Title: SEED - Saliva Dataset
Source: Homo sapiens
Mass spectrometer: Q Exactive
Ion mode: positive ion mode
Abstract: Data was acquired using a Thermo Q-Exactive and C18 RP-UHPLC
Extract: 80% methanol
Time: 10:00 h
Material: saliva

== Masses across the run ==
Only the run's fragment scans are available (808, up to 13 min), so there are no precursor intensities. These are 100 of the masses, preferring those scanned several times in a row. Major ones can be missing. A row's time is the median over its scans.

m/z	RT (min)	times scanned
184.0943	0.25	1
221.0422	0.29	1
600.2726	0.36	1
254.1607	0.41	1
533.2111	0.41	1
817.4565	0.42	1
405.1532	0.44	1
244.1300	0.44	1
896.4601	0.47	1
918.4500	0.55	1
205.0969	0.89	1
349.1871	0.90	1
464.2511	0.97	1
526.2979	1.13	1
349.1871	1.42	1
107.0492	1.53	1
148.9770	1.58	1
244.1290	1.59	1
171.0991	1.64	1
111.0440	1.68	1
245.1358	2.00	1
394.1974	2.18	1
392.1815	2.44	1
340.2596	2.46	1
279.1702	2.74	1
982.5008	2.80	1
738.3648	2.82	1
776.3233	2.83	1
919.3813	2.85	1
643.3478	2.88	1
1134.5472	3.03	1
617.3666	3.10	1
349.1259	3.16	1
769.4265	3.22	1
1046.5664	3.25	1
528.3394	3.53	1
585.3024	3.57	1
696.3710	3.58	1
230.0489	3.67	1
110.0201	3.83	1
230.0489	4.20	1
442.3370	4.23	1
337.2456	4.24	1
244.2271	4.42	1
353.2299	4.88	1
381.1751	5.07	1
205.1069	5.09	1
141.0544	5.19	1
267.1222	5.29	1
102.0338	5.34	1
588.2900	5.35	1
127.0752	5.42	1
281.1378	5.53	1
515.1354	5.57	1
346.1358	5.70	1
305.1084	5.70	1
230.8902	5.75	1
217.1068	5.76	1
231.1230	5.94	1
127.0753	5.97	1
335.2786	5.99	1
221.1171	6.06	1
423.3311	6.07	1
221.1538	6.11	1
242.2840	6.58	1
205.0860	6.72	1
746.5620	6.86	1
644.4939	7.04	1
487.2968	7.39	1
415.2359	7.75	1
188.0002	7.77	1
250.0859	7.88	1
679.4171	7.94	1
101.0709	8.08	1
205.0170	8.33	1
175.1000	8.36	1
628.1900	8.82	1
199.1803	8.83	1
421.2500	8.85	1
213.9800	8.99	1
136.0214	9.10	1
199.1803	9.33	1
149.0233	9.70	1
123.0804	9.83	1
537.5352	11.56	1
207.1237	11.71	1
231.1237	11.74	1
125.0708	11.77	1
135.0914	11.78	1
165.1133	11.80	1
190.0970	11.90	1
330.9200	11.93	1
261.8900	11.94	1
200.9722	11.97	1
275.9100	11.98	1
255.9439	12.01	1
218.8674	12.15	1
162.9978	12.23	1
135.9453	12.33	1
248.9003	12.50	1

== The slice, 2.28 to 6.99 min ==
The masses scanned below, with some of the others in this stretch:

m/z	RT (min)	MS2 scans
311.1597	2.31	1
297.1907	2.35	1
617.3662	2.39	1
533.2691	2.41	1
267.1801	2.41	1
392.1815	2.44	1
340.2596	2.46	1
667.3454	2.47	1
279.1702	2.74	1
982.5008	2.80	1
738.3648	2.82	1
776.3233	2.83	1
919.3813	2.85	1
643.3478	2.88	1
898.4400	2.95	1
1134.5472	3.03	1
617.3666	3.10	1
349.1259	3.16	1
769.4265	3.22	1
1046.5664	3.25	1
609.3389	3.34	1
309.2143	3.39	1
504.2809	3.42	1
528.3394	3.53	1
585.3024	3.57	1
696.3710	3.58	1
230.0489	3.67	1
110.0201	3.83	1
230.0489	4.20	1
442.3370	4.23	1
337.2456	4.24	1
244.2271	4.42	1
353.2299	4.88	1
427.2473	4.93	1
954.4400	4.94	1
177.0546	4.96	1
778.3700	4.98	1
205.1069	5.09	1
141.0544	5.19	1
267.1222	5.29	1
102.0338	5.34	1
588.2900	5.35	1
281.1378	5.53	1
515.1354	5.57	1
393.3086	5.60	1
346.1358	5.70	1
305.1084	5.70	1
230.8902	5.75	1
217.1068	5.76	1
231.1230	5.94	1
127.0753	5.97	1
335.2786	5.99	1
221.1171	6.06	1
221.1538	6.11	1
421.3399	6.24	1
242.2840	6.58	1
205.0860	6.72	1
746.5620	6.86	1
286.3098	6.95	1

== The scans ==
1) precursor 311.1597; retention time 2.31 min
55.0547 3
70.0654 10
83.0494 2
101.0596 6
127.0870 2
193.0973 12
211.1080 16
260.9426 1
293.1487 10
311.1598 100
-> Ion formula probably C15H23N2O5+.
Peak assignments:
  311.1598 C15H23N2O5+ (precursor)
  293.1487 C15H21N2O4+ loss of H2O
  211.1080 C10H15N2O3+ loss of C5H8O2
  193.0973 C10H13N2O2+ loss of C5H10O3
  127.0870 C6H11N2O+ loss of C9H12O4
  101.0596 C5H9O2+
  83.0494 C5H7O+
  70.0654 C4H8N+
  55.0547 C4H7+
Structure candidates for C15H22N2O5 [M+H]+, most likely first:
  0.31 5-[[3-(4-carboxybutoxy)-2-pyridinyl]amino]pentanoic acid, O=C(O)CCCCNc1ncccc1OCCCCC(=O)O
  0.03 O=C(O)CCCCN(CCCCC(=O)O)c1ncccc1O (in silico)
  0.66 none of these

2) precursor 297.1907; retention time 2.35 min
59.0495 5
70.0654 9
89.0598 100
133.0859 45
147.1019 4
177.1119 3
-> Likely formula C13H28O7 ([M+H]+, ion C13H29O7+). Likely class: Organooxygen compounds.
Peak assignments:
  133.0859 C6H13O3+ loss of C7H16O4
  89.0598 C4H9O2+
  59.0495 C3H7O+
Structure candidates for C13H28O7 [M+H]+, most likely first:
  0.19 hexaethylene glycol monomethyl ether, COCCOCCOCCOCCOCCOCCO
  0.11 CC(CO)OCCOCCOCCOCCOCCO (in silico)
  0.10 OCCCOCCOCCOCCOCCOCCO
  0.09 CC(O)COCCOCCOCCOCCOCCO
  0.51 none of these

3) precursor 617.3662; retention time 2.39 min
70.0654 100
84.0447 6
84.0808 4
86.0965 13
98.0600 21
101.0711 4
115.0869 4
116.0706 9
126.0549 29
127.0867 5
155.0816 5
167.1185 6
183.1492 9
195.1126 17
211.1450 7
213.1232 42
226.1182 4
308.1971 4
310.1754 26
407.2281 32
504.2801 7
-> Likely formula C31H48N6O7 ([M+H]+, ion C31H49N6O7+).
Peak assignments:
  504.2801 C25H38N5O6+ loss of C6H11NO
  407.2281 C20H31N4O5+
  310.1754 C15H24N3O4+
  308.1971 C16H26N3O3+
  226.1182 C10H16N3O3+
  213.1232 C10H17N2O3+
  211.1450 C11H19N2O2+
  195.1126 C10H15N2O2+
  183.1492 C10H19N2O+
  167.1185 C9H15N2O+
  155.0816 C7H11N2O2+
  127.0867 C6H11N2O+
  126.0549 C6H8NO2+
  116.0706 C5H10NO2+
  101.0711 C4H9N2O+
  98.0600 C5H8NO+
  86.0965 C5H12N+
  84.0447 C4H6NO+
  70.0654 C4H8N+
Structure candidates for C31H48N6O7 [M+H]+, most likely first:
  0.23 CC(C)CC(N)C(=O)N1CCCC1C(=O)N1CCCC1C(=O)N1CCCC1C(=O)N1CCCC1C(=O)N1CCCC1C(=O)O
  0.12 CCC(C)C(N)C(=O)N1CCCC1C(=O)N1CCCC1C(=O)N1CCCC1C(=O)N1CCCC1C(=O)N1CCCC1C(=O)O (in silico)
  0.65 none of these

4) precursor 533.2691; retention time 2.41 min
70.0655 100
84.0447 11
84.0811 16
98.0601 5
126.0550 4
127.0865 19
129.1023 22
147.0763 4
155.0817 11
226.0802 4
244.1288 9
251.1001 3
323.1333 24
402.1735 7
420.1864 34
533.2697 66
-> Likely formula C23H38N6O7 ([M+Na]+, ion C23H38N6NaO7+). Likely class: Polypeptides. This ion alone may not settle the call.
Peak assignments:
  533.2697 C23H38N6NaO7+ (precursor)
  402.1735 C17H25N5NaO5+ loss of C6H13NO2
  323.1333 C12H20N4NaO5+
  244.1288 C10H18N3O4+
  155.0817 C7H11N2O2+
  129.1023 C6H13N2O+
  127.0865 C6H11N2O+
  126.0550 C6H8NO2+
  98.0601 C5H8NO+
  84.0811 C5H10N+
  84.0447 C4H6NO+
  70.0655 C4H8N+

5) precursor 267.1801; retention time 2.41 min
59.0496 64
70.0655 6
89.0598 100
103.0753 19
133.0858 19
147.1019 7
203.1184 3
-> Likely formula C12H26O6 ([M+H]+, ion C12H27O6+). Likely class: Organooxygen compounds.
Peak assignments:
  147.1019 C7H15O3+ loss of C5H12O3
  133.0858 C6H13O3+ loss of C6H14O3
  103.0753 C5H11O2+ loss of C7H16O4
  89.0598 C4H9O2+ loss of C8H18O4
  59.0496 C3H7O+
Structure candidates for C12H26O6 [M+H]+, most likely first:
  0.08 CC(O)COCCOCCOCCOCC(C)O
  0.05 CC(CO)OCCOCCOCCOC(C)CO
  0.05 OCCCOCCOCCOCCOCCCO
  0.04 CC(CO)OCC(C)OCCOCCOCCO (in silico)
  0.03 CC(O)COC(C)COCCOCCOCCO (in silico)
  0.75 none of these

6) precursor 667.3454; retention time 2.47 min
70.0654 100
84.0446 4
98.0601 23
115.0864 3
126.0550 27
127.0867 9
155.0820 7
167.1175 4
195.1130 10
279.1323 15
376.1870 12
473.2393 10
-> Likely formula C34H46N6O8 ([M+H]+, ion C34H47N6O8+).
Peak assignments:
  473.2393 C24H33N4O6+ loss of C10H14N2O2
  376.1870 C19H26N3O5+
  195.1130 C10H15N2O2+
  155.0820 C7H11N2O2+
  127.0867 C6H11N2O+
  126.0550 C6H8NO2+
  98.0601 C5H8NO+
  84.0446 C4H6NO+
  70.0654 C4H8N+
Structure candidates for C34H46N6O8 [M+H]+, most likely first:
  0.21 O=C(O)C(Cc1ccc(O)cc1)NC(=O)C1CCCN1C(=O)C1CCCN1C(=O)C1CCCN1C(=O)C1CCCN1C(=O)C1CCCN1 (in silico)
  0.79 none of these

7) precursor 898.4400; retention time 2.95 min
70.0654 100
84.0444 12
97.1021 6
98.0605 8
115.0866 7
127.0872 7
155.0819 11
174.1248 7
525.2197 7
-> Low-mass fragments fit 155.0819 C7H11N2O2+, 127.0872 C6H11N2O+, 115.0866 C5H11N2O+, 98.0605 C5H8NO+, 84.0444 C4H6NO+, 70.0654 C4H8N+. Possible markers: 70.0654 (proline immonium).

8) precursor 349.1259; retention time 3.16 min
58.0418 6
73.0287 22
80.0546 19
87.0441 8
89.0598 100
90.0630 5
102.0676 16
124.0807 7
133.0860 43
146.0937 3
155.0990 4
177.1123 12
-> Candidate ion formulas, none certain: C16H22NaO7+ 0.19; C11H26O10P+ 0.13. Low-mass fragments fit 133.0860 C6H13O3+, 89.0598 C4H9O2+, 87.0441 C4H7O2+, 73.0287 C3H5O2+. Possible markers: 133.0860 (polyethylene glycol unit), 89.0598 (polyethylene glycol unit).

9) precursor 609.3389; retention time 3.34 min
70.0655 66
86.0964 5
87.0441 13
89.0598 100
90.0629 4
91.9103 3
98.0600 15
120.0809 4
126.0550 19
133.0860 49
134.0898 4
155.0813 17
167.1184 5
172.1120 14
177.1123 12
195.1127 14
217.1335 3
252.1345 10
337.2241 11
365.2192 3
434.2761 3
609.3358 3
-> Ion formula probably C32H45N6O6+. This ion alone may not settle the call.
Peak assignments:
  609.3358 C32H45N6O6+ (precursor)
  337.2241 C17H29N4O3+
  252.1345 C12H18N3O3+
  195.1127 C10H15N2O2+
  172.1120 C12H14N+
  167.1184 C9H15N2O+
  155.0813 C7H11N2O2+
  126.0550 C6H8NO2+
  120.0809 C8H10N+
  98.0600 C5H8NO+
  87.0441 C4H7O2+
  86.0964 C5H12N+
  70.0655 C4H8N+

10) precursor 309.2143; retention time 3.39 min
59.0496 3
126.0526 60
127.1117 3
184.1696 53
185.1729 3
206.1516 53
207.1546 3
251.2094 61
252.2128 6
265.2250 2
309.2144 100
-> Likely carboxymethyl-dimethyl-[3-(octanoylamino)propyl]azanium, CCCCCCCC(=O)NCCC[N+](C)(C)CC(=O)[O-] (C15H30N2O3, [M+Na]+). Likely class: Carboxylic acids and derivatives.
Peak assignments:
  309.2144 C15H30N2NaO3+ (precursor)
  251.2094 C13H28N2NaO+ from *[N+](C)(C)CCCNC(=O)CCCCCCC
  206.1516 C11H21NNaO+ loss of C4H9NO2
  184.1696 C11H22NO+ from *CCCNC(=O)CCCCCCC
  127.1117 C8H15O+ from *C(=O)CCCCCCC
  126.0526 C4H9NNaO2+ loss of C11H21NO
  59.0496 C3H7O+
Structure candidates for C15H30N2O3 [M+Na]+, most likely first:
  0.71 carboxymethyl-dimethyl-[3-(octanoylamino)propyl]azanium, CCCCCCCC(=O)NCCC[N+](C)(C)CC(=O)[O-]
  0.29 none of these

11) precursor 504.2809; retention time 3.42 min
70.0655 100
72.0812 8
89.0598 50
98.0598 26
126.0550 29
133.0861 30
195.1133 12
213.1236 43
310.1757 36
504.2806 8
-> Tentatively O=C(O)C1CCCN1C(=O)C1CCCN1C(=O)C1CCCN1C(=O)C1CCCN1C(=O)C1CCCN1 or a related isomer (C25H37N5O6, [M+H]+).
Peak assignments:
  504.2806 C25H38N5O6+ (precursor)
  310.1757 C15H24N3O4+ loss of C10H14N2O2
  213.1236 C10H17N2O3+
  195.1133 C10H15N2O2+
  126.0550 C6H8NO2+
  98.0598 C5H8NO+
  72.0812 C4H10N+
  70.0655 C4H8N+
Structure candidates for C25H37N5O6 [M+H]+, most likely first:
  0.44 O=C(O)C1CCCN1C(=O)C1CCCN1C(=O)C1CCCN1C(=O)C1CCCN1C(=O)C1CCCN1
  0.56 none of these

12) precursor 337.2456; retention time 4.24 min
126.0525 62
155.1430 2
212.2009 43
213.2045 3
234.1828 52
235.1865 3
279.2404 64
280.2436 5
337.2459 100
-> Likely 2-[3-(decanoylamino)propyl-dimethylazaniumyl]acetate, CCCCCCCCCC(=O)NCCC[N+](C)(C)CC(=O)[O-] (C17H34N2O3, [M+Na]+).
Peak assignments:
  337.2459 C17H34N2NaO3+ (precursor)
  279.2404 C15H32N2NaO+ from *[N+](C)(C)CCCNC(=O)CCCCCCCCC
  234.1828 C13H25NNaO+ loss of C4H9NO2
  212.2009 C13H26NO+ from *CCCNC(=O)CCCCCCCCC
  126.0525 C4H9NNaO2+
Structure candidates for C17H34N2O3 [M+Na]+, most likely first:
  0.72 2-[3-(decanoylamino)propyl-dimethylazaniumyl]acetate, CCCCCCCCCC(=O)NCCC[N+](C)(C)CC(=O)[O-]
  0.28 none of these

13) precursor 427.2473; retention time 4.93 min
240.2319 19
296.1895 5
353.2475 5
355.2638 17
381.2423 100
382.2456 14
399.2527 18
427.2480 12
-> Mass differences fit CO to 399.2527, CH2O2 to 381.2423.

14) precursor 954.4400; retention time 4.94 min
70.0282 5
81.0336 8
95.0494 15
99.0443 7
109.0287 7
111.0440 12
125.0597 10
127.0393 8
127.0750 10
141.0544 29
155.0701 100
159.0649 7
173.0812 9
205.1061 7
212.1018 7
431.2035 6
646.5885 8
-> Low-mass fragments fit 155.0701 C8H11O3+, 127.0393 C6H7O3+, 125.0597 C7H9O2+, 111.0440 C6H7O2+, 109.0287 C6H5O2+, 99.0443 C5H7O2+, 95.0494 C6H7O+, 81.0336 C5H5O+, 70.0282 C3H4NO+.

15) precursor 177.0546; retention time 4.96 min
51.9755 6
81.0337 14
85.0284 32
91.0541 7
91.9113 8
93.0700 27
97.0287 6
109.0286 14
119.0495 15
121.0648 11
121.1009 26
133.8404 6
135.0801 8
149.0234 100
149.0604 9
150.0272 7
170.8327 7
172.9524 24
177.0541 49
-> Likely formula C10H8O3 ([M+H]+, ion C10H9O3+).
Peak assignments:
  177.0541 C10H9O3+ (precursor)
  149.0604 C9H9O2+ loss of CO
  149.0234 C8H5O3+ loss of C2H4
  121.0648 C8H9O+ loss of C2O2
  119.0495 C8H7O+ loss of C2H2O2
  109.0286 C6H5O2+ loss of C4H4O
  97.0287 C5H5O2+ loss of C5H4O
  93.0700 C7H9+ loss of C3O3
  91.0541 C7H7+ loss of C3H2O3
  85.0284 C4H5O2+ loss of C6H4O
  81.0337 C5H5O+ loss of C5H4O2
Structure candidates for C10H8O3 [M+H]+, most likely first:
  0.05 4-oxo-2,3-dihydrochromene-6-carbaldehyde, O=Cc1ccc2c(c1)C(=O)CCO2
  0.04 3a,8b-dihydroindeno[1,2-d][1,3]dioxol-4-one, O=C1c2ccccc2C2OCOC12
  0.03 4-hydroxy-3-methyl-1-benzofuran-5-carbaldehyde, Cc1coc2ccc(C=O)c(O)c12
  0.88 none of these

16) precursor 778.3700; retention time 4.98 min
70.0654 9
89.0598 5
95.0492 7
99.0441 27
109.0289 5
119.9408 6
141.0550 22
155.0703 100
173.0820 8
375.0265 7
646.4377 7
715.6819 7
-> Ion formula probably C32H60NO20+.
Peak assignments:
  155.0703 C8H11O3+
  141.0550 C7H9O3+
  109.0289 C6H5O2+
  99.0441 C5H7O2+
  95.0492 C6H7O+
  89.0598 C4H9O2+

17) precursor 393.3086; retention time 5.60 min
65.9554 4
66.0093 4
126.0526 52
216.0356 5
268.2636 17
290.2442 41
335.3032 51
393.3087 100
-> [M+Na]+ of C21H42N2O3; probably Myristamidopropyl betaine, CCCCCCCCCCCCCC(=O)NCCC[N+](C)(C)CC(=O)[O-] or a near isomer. Likely class: Carboxylic acids and derivatives.
Peak assignments:
  393.3087 C21H42N2NaO3+ (precursor)
  335.3032 C19H40N2NaO+ loss of C2H2O2
  290.2442 C17H33NNaO+ loss of C4H9NO2
  268.2636 C17H34NO+ loss of C4H8NNaO2
  126.0526 C4H9NNaO2+

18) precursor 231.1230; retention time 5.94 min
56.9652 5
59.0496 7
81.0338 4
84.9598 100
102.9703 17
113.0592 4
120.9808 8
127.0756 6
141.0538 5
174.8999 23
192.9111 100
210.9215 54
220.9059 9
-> Ion formula probably C11H19O5+. This ion alone may not settle the call. Some main peaks are unassigned, so the spectrum may be mixed.

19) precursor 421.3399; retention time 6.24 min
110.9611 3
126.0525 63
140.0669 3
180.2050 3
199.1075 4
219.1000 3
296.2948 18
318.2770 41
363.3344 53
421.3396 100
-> [M+Na]+ of C23H46N2O3; probably pendecamaine, CCCCCCCCCCCCCCCC(=O)NCCC[N+](C)(C)CC(=O)[O-] or a near isomer.
Peak assignments:
  421.3396 C23H46N2NaO3+ (precursor)
  363.3344 C21H44N2NaO+ loss of C2H2O2
  318.2770 C19H37NNaO+ loss of C4H9NO2
  296.2948 C19H38NO+ loss of C4H8NNaO2
  126.0525 C4H9NNaO2+

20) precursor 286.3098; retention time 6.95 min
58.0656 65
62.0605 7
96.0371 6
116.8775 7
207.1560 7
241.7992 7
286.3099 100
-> Ion formula probably C18H40NO+.
Peak assignments:
  286.3099 C18H40NO+ (precursor)
  62.0605 C2H8NO+
  58.0656 C3H8N+

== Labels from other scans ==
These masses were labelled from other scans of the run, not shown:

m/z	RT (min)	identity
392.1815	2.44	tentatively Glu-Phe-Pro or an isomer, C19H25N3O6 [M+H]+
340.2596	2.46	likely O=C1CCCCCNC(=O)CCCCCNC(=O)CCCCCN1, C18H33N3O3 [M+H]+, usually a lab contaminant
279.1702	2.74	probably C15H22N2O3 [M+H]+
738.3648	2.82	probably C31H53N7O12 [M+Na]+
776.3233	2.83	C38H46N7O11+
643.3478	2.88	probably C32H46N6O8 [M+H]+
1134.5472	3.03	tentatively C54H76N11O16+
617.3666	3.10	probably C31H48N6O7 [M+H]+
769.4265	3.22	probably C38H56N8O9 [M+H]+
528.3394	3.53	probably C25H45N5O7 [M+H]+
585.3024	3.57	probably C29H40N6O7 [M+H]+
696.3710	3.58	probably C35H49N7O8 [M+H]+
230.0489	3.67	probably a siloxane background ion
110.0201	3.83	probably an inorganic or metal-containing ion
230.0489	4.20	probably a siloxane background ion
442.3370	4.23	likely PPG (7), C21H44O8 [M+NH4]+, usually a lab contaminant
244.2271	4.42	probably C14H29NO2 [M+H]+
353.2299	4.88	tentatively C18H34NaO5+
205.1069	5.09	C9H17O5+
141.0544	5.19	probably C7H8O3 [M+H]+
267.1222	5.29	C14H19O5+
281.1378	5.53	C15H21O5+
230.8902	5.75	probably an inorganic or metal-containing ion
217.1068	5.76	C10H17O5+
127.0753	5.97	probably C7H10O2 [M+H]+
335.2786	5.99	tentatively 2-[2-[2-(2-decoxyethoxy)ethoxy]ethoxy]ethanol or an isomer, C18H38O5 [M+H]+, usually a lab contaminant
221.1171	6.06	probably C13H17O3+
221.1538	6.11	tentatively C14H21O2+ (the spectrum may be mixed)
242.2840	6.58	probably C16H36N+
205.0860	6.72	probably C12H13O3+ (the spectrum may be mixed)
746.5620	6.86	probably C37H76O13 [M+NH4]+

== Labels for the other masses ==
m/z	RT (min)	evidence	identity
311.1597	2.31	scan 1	tentatively C15H23N2O5+
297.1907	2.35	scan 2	probably C13H28O7 [M+H]+
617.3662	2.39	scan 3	probably C31H48N6O7 [M+H]+
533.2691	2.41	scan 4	probably C23H38N6O7 [M+Na]+
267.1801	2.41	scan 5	probably C12H26O6 [M+H]+
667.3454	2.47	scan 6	probably C34H46N6O8 [M+H]+
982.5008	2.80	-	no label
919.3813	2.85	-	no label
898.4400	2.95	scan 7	no label
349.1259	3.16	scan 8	no label
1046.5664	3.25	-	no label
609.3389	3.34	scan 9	tentatively C32H45N6O6+
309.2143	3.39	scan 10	likely carboxymethyl-dimethyl-[3-(octanoylamino)propyl]azanium, C15H30N2O3 [M+Na]+, usually a lab contaminant
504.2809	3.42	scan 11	tentatively O=C(O)C1CCCN1C(=O)C1CCCN1C(=O)C1CCCN1C(=O)C1CCCN1C(=O)C1CCCN1 or an isomer, C25H37N5O6 [M+H]+
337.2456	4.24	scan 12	likely 2-[3-(decanoylamino)propyl-dimethylazaniumyl]acetate, C17H34N2O3 [M+Na]+, usually a lab contaminant
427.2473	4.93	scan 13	no label
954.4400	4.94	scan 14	no label
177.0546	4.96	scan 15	probably C10H8O3 [M+H]+
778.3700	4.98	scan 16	tentatively C32H60NO20+
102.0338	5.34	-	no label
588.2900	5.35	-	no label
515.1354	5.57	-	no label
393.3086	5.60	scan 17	likely Myristamidopropyl betaine or an isomer, C21H42N2O3 [M+Na]+, usually a lab contaminant
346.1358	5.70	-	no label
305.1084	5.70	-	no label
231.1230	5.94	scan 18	tentatively C11H19O5+ (the spectrum may be mixed)
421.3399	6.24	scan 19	likely pendecamaine or an isomer, C23H46N2O3 [M+Na]+, usually a lab contaminant
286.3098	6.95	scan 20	tentatively C18H40NO+